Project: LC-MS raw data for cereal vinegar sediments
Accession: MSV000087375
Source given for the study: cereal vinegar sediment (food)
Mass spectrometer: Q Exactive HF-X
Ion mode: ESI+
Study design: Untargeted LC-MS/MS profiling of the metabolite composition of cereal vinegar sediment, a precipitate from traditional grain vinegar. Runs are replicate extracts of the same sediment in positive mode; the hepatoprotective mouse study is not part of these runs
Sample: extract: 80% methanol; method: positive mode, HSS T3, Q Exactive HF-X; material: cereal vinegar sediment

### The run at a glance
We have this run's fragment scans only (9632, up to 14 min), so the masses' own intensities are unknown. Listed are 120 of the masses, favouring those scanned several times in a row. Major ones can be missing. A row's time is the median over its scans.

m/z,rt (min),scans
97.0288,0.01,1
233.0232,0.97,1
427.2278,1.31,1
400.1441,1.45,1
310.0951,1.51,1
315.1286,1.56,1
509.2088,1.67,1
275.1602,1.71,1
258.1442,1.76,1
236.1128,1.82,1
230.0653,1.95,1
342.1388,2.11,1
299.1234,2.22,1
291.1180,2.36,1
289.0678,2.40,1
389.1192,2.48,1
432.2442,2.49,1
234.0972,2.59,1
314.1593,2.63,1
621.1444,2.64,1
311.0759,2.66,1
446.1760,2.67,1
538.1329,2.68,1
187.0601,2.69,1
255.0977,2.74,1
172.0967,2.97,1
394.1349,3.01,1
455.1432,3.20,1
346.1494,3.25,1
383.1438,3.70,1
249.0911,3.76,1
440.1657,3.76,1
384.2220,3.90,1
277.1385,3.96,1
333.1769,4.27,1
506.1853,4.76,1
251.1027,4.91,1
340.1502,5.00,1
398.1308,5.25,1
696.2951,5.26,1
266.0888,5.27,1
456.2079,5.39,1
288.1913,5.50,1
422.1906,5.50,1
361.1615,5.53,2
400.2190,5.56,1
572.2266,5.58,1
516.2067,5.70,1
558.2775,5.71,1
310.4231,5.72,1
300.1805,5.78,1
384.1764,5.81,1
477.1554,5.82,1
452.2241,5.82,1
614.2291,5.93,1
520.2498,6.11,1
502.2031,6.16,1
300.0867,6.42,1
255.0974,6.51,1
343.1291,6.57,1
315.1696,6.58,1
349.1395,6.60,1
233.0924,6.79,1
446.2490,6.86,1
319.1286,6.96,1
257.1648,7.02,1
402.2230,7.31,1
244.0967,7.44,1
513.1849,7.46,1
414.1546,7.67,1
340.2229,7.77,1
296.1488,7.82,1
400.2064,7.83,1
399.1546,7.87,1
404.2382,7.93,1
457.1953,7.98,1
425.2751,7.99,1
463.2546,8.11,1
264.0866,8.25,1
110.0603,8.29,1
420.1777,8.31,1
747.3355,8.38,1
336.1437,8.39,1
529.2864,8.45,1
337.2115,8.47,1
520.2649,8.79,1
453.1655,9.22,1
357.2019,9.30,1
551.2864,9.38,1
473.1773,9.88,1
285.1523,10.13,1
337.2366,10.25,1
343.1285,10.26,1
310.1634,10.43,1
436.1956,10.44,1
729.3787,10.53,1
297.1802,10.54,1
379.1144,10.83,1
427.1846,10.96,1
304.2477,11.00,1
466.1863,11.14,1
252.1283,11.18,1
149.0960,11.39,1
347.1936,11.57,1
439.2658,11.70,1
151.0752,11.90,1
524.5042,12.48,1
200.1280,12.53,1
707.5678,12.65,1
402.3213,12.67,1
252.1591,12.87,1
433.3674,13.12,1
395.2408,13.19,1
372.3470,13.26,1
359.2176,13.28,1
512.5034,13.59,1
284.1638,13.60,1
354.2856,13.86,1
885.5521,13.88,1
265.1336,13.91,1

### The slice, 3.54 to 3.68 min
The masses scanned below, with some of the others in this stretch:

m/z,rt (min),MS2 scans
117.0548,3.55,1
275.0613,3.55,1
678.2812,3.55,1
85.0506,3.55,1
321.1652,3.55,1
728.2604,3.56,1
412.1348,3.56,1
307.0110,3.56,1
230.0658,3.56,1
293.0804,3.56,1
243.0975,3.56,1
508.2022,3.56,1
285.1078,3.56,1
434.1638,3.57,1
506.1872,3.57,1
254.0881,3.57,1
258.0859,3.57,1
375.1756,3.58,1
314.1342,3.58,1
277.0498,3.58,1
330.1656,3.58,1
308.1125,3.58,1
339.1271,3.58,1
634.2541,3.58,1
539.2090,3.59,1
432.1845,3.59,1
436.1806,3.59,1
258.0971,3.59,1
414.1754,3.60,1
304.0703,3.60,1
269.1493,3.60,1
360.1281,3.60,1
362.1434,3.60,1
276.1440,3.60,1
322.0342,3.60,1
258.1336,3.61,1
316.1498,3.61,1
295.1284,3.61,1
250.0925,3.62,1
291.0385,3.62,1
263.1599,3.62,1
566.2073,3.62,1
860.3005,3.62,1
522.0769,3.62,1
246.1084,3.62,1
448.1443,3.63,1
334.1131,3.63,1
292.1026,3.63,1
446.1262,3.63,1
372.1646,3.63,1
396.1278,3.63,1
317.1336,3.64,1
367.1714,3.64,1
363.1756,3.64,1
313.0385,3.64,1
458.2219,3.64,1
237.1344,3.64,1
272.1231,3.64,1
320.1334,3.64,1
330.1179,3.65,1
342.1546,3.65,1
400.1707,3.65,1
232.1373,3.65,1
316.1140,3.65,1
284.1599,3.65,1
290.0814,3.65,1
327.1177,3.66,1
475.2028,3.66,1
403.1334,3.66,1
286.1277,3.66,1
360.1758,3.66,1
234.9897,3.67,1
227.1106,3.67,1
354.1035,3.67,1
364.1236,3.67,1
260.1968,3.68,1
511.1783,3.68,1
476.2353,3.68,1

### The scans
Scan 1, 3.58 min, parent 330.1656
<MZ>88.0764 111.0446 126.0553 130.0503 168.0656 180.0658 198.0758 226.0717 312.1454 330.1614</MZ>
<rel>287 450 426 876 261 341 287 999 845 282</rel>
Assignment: Ion formula probably C14H24N3O6+. Another ion of the same compound would help confirm this. (p = 0.76)

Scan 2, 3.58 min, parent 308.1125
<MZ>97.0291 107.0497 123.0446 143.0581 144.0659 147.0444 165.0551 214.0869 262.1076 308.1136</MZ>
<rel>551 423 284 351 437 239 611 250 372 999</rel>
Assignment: Ion formula C15H18NO6+; adduct and structure open. (p = 1.00) Class: Carboxylic acids and derivatives.

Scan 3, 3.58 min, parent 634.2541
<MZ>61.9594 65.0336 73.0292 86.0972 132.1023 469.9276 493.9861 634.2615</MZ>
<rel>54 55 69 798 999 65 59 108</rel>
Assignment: Candidate ion formulas, none certain: C24H44NO18+ 0.42. By mass alone: 132.1023 C6H14NO2+, 86.0972 C5H12N+, 73.0292 C3H5O2+. Often a marker: 86.0972 (leucine or isoleucine immonium); isomers are possible.

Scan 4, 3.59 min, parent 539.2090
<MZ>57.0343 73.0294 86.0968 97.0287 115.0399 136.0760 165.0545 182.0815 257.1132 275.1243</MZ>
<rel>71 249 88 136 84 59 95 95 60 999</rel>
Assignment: Ion formula C21H35N2O14+; adduct and structure open. (p = 0.96) Class: Carboxylic acids and derivatives.

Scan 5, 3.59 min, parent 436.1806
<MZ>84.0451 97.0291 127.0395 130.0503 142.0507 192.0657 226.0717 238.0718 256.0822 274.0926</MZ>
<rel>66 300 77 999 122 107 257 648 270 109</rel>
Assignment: Formula only (level 4): ion C18H30NO11+; adduct uncertain.

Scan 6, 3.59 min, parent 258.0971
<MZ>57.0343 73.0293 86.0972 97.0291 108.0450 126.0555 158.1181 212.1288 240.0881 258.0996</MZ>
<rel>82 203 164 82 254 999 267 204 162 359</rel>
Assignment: Ion formula C11H16NO6+; adduct and structure open. (p = 1.00)

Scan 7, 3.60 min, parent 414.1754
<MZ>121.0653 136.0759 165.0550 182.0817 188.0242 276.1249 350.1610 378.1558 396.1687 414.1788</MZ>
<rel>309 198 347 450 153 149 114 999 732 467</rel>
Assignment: C19H28NO9+; most likely C19H27NO9 as [M+H]+. No structure assigned. (p = 0.86)

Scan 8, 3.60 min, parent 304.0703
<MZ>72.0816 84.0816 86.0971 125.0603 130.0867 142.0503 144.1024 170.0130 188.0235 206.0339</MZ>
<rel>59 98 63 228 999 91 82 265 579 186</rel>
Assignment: By mass alone: 144.1024 C7H14NO2+, 142.0503 C6H8NO3+, 130.0867 C6H12NO2+, 125.0603 C7H9O2+, 84.0816 C5H10N+.

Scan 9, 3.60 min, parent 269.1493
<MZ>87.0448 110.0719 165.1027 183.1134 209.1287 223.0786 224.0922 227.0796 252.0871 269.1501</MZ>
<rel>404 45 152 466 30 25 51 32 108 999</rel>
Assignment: Ion formula probably C13H21N2O4+. (p = 0.56)

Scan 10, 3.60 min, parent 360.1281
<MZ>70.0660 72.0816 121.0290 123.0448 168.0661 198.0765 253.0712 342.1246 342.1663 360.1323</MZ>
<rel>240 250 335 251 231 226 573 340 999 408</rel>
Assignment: Mass differences fit C6H10O5 to 198.0765. By mass alone: 168.0661 C8H10NO3+, 123.0448 C7H7O2+, 72.0816 C4H10N+.

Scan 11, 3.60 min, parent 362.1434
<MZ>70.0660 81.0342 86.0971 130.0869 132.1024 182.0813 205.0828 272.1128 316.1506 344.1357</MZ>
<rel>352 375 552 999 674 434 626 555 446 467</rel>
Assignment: Mass differences fit H2O to 344.1357, C6H12O6 to 182.0813. By mass alone: 132.1024 C6H14NO2+, 130.0869 C6H12NO2+, 86.0971 C5H12N+, 81.0342 C5H5O+. Often a marker: 86.0971 (leucine or isoleucine immonium); isomers are possible.

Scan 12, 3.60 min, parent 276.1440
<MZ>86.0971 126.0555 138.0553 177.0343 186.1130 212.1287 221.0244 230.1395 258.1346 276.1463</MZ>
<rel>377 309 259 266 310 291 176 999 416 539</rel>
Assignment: Ion formula C12H22NO6+; adduct and structure open. (p = 1.00)

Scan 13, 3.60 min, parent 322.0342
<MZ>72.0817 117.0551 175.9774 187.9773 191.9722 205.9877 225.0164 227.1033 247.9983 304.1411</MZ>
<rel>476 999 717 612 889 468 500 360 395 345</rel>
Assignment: Candidate ion formulas, none certain: C9H12N3O8S+ 0.23. Mass differences fit C6H10O4 to 175.9774. By mass alone: 117.0551 C5H9O3+.

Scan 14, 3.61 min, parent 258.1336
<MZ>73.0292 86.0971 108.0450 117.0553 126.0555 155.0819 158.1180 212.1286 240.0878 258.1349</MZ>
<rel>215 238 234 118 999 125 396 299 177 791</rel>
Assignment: Ion formula C12H20NO5+; adduct and structure open. (p = 1.00)

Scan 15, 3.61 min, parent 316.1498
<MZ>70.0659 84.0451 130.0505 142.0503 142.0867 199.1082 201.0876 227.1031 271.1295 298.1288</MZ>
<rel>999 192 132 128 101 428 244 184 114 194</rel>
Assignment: C13H22N3O6+; most likely C13H21N3O6 as [M+H]+. No structure assigned. (p = 0.98)

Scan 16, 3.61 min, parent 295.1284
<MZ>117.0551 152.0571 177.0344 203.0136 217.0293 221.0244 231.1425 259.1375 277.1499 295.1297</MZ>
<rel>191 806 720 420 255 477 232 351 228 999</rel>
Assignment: By mass alone: 117.0551 C5H9O3+.

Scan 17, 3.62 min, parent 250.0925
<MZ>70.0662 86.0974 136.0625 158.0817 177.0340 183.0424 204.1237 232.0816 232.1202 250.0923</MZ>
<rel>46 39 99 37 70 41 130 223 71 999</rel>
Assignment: By mass alone: 158.0817 C7H12NO3+, 136.0625 C5H6N5+. Often a marker: 136.0625 (protonated adenine); isomers are possible.

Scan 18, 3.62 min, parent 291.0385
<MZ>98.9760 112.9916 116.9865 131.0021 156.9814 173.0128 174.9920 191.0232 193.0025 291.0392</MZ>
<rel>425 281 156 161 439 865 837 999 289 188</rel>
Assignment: Reads as metal adduct ion. (p = 0.60)

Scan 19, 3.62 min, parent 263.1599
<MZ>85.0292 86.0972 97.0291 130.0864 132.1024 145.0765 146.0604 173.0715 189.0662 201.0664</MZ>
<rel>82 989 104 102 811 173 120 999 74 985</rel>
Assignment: By mass alone: 145.0765 C9H9N2+, 132.1024 C6H14NO2+, 130.0864 C6H12NO2+, 86.0972 C5H12N+, 85.0292 C4H5O2+. Often a marker: 86.0972 (leucine or isoleucine immonium); isomers are possible.

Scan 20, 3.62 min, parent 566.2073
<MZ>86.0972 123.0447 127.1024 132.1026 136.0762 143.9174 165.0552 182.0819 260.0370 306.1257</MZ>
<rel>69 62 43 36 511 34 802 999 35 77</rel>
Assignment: Level 4: C23H36NO15+.

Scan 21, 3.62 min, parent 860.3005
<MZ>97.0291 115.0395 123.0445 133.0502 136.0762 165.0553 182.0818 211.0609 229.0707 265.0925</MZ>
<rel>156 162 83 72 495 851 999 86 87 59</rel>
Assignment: By mass alone: 136.0762 C8H10NO+, 133.0502 C5H9O4+, 123.0445 C7H7O2+, 115.0395 C5H7O3+, 97.0291 C5H5O2+. Often a marker: 136.0762 (tyrosine immonium); isomers are possible.

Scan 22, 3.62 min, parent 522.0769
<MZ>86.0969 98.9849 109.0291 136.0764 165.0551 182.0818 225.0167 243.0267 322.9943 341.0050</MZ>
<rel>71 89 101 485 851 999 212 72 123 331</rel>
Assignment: By mass alone: 136.0764 C8H10NO+, 109.0291 C6H5O2+, 86.0969 C5H12N+. Often a marker: 136.0764 (tyrosine immonium); isomers are possible.

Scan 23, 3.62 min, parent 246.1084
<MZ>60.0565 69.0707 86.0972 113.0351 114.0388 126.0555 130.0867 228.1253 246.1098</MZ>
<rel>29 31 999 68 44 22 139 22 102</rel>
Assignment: Ion formula C9H16N3O5+; adduct and structure open. (p = 0.92)

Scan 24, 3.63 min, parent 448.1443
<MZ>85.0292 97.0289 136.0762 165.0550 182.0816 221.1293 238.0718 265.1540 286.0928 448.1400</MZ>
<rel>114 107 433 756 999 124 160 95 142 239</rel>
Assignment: Mass differences fit C6H10O5 to 286.0928. By mass alone: 136.0762 C8H10NO+, 97.0289 C5H5O2+, 85.0292 C4H5O2+. Often a marker: 136.0762 (tyrosine immonium); isomers are possible.

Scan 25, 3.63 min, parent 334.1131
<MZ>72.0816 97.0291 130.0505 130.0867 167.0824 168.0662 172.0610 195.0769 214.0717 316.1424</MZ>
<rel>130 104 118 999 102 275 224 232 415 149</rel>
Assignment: The ion is best explained as C13H20NO9+.

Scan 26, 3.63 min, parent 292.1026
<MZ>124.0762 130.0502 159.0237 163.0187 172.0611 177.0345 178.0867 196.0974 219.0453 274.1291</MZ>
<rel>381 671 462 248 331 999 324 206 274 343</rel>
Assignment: Ion formula probably C11H18NO8+.

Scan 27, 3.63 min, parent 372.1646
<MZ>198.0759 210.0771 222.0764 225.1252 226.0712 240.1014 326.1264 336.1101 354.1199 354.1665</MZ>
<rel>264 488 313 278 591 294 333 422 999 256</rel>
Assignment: Unassigned.

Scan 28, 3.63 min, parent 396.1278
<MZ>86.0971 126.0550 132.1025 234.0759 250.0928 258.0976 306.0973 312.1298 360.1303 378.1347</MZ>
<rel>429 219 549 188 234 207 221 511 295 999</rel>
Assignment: Mass differences fit C6H10O5 to 234.0759. By mass alone: 132.1025 C6H14NO2+, 86.0971 C5H12N+. Often a marker: 86.0971 (leucine or isoleucine immonium); isomers are possible.

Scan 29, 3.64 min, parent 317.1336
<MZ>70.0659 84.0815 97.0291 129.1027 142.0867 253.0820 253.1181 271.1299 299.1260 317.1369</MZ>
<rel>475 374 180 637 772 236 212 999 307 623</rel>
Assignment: Ion formula probably C13H21N2O7+. This spectrum alone may not be enough to confirm it. (p = 0.69)

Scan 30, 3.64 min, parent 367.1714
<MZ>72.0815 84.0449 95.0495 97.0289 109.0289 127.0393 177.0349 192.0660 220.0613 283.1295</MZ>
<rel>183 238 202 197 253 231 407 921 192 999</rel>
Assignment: By mass alone: 127.0393 C6H7O3+, 109.0289 C6H5O2+, 97.0289 C5H5O2+, 95.0495 C6H7O+, 84.0449 C4H6NO+. Often a marker: 84.0449 (glutamate or glutamine fragment); isomers are possible.

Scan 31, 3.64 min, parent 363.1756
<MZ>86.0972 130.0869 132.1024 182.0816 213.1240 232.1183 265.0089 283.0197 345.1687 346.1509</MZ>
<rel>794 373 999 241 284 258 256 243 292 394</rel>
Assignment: Ion formula probably C15H27N2O8+. (p = 0.81) Class: Carboxylic acids and derivatives.

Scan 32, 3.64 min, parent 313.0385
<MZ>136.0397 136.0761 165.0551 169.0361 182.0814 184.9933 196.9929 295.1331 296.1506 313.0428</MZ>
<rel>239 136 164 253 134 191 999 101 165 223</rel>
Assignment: Unassigned.

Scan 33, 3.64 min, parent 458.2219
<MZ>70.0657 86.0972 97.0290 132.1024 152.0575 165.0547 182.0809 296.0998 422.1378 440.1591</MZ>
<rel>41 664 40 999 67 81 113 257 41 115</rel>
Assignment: By mass alone: 132.1024 C6H14NO2+, 86.0972 C5H12N+. Often a marker: 86.0972 (leucine or isoleucine immonium); isomers are possible.

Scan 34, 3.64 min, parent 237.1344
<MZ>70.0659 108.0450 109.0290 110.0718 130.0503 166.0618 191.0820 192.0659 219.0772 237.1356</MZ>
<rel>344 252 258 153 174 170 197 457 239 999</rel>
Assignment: Ion formula probably C11H17N4O2+. (p = 0.81)

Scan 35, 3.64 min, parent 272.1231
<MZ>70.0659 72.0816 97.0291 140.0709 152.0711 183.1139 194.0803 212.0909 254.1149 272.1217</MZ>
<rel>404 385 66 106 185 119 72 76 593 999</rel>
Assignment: Candidate ion formulas, none certain: C11H18N3O5+ 0.78. Top candidate: [M+H]+ of C11H17N3O5. Mass differences fit H2O to 254.1149. By mass alone: 152.0711 C8H10NO2+, 140.0709 C7H10NO2+, 97.0291 C5H5O2+, 72.0816 C4H10N+, 70.0659 C4H8N+. Often a marker: 70.0659 (proline immonium); isomers are possible.

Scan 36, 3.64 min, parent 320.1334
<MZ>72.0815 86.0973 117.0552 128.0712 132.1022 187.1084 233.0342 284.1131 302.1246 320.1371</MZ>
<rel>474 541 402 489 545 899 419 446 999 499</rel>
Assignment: Ion formula probably C13H22NO8+. Another ion of the same compound would help confirm this. (p = 0.69)

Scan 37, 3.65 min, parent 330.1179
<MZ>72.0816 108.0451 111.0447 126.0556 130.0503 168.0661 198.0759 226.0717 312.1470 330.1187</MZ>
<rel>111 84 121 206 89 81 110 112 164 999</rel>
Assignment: Mass differences fit C5H8O4 to 198.0759, C6H10O5 to 168.0661. By mass alone: 130.0503 C5H8NO3+, 126.0556 C6H8NO2+, 111.0447 C6H7O2+, 108.0451 C6H6NO+, 72.0816 C4H10N+.

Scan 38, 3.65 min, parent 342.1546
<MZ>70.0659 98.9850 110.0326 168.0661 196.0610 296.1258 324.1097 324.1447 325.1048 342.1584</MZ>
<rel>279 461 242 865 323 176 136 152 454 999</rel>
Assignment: Mass differences fit H2O to 324.1447. By mass alone: 168.0661 C8H10NO3+, 70.0659 C4H8N+. Often a marker: 70.0659 (proline immonium); isomers are possible.

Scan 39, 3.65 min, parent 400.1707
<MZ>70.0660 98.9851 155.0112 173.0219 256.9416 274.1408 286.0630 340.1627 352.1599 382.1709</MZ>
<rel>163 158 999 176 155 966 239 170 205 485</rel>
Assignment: Not annotated.

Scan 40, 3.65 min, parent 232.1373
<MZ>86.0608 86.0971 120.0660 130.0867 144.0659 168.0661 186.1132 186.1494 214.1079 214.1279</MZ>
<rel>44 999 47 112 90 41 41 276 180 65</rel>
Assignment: By mass alone: 130.0867 C6H12NO2+, 86.0971 C5H12N+. Often a marker: 86.0971 (leucine or isoleucine immonium); isomers are possible.

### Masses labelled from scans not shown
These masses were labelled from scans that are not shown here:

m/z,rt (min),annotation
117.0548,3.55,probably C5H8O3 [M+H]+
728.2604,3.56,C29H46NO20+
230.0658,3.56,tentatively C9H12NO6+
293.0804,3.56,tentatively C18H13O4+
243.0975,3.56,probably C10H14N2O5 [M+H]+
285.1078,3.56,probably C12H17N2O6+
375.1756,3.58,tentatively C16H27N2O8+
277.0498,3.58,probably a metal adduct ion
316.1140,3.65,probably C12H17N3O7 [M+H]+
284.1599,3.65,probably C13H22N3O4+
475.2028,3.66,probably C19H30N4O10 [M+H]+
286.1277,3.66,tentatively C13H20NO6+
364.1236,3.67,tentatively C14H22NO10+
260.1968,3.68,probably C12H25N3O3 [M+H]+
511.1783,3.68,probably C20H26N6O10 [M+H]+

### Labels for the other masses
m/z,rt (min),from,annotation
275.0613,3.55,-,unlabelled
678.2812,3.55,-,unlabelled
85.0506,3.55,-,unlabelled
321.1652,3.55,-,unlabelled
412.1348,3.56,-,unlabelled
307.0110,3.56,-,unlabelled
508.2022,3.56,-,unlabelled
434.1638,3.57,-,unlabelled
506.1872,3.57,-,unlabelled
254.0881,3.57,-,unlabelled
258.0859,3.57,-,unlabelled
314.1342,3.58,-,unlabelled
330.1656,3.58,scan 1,tentatively C14H24N3O6+
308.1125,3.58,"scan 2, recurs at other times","C15H18NO6+ (perhaps background, or a peak's tail)"
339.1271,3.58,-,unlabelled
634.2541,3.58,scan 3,unlabelled
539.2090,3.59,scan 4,C21H35N2O14+
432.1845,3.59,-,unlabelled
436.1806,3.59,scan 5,C18H30NO11+
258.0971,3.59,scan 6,C11H16NO6+
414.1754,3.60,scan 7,probably C19H27NO9 [M+H]+
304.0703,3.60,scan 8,unlabelled
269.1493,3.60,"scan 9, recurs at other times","tentatively C13H21N2O4+ (perhaps background, or a peak's tail)"
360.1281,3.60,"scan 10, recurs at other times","unlabelled (perhaps background, or a peak's tail)"
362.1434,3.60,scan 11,unlabelled
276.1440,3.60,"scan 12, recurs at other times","C12H22NO6+ (perhaps background, or a peak's tail)"
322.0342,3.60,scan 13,unlabelled
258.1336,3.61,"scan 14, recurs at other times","C12H20NO5+ (perhaps background, or a peak's tail)"
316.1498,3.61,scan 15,probably C13H21N3O6 [M+H]+
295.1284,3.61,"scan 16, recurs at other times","unlabelled (perhaps background, or a peak's tail)"
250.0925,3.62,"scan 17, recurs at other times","unlabelled (perhaps background, or a peak's tail)"
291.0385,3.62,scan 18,probably a metal adduct ion
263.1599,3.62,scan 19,unlabelled
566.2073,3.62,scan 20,C23H36NO15+
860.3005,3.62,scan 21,unlabelled
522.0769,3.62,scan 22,unlabelled
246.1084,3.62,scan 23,C9H16N3O5+
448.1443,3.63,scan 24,unlabelled
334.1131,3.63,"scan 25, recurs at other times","C13H20NO9+ (perhaps background, or a peak's tail)"
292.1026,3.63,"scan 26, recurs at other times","tentatively C11H18NO8+ (perhaps background, or a peak's tail)"
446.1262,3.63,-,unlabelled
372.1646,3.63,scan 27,unlabelled
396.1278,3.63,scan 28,unlabelled
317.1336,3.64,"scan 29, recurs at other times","tentatively C13H21N2O7+ (perhaps background, or a peak's tail)"
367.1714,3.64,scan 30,unlabelled
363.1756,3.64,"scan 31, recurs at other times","tentatively C15H27N2O8+ (perhaps background, or a peak's tail)"
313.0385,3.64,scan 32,unlabelled
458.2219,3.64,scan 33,unlabelled
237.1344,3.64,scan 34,tentatively C11H17N4O2+
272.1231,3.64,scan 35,unlabelled
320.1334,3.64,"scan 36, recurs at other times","tentatively C13H22NO8+ (perhaps background, or a peak's tail)"
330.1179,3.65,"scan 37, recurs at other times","unlabelled (perhaps background, or a peak's tail)"
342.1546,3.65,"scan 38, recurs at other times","unlabelled (perhaps background, or a peak's tail)"
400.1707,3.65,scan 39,unlabelled
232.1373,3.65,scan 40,unlabelled
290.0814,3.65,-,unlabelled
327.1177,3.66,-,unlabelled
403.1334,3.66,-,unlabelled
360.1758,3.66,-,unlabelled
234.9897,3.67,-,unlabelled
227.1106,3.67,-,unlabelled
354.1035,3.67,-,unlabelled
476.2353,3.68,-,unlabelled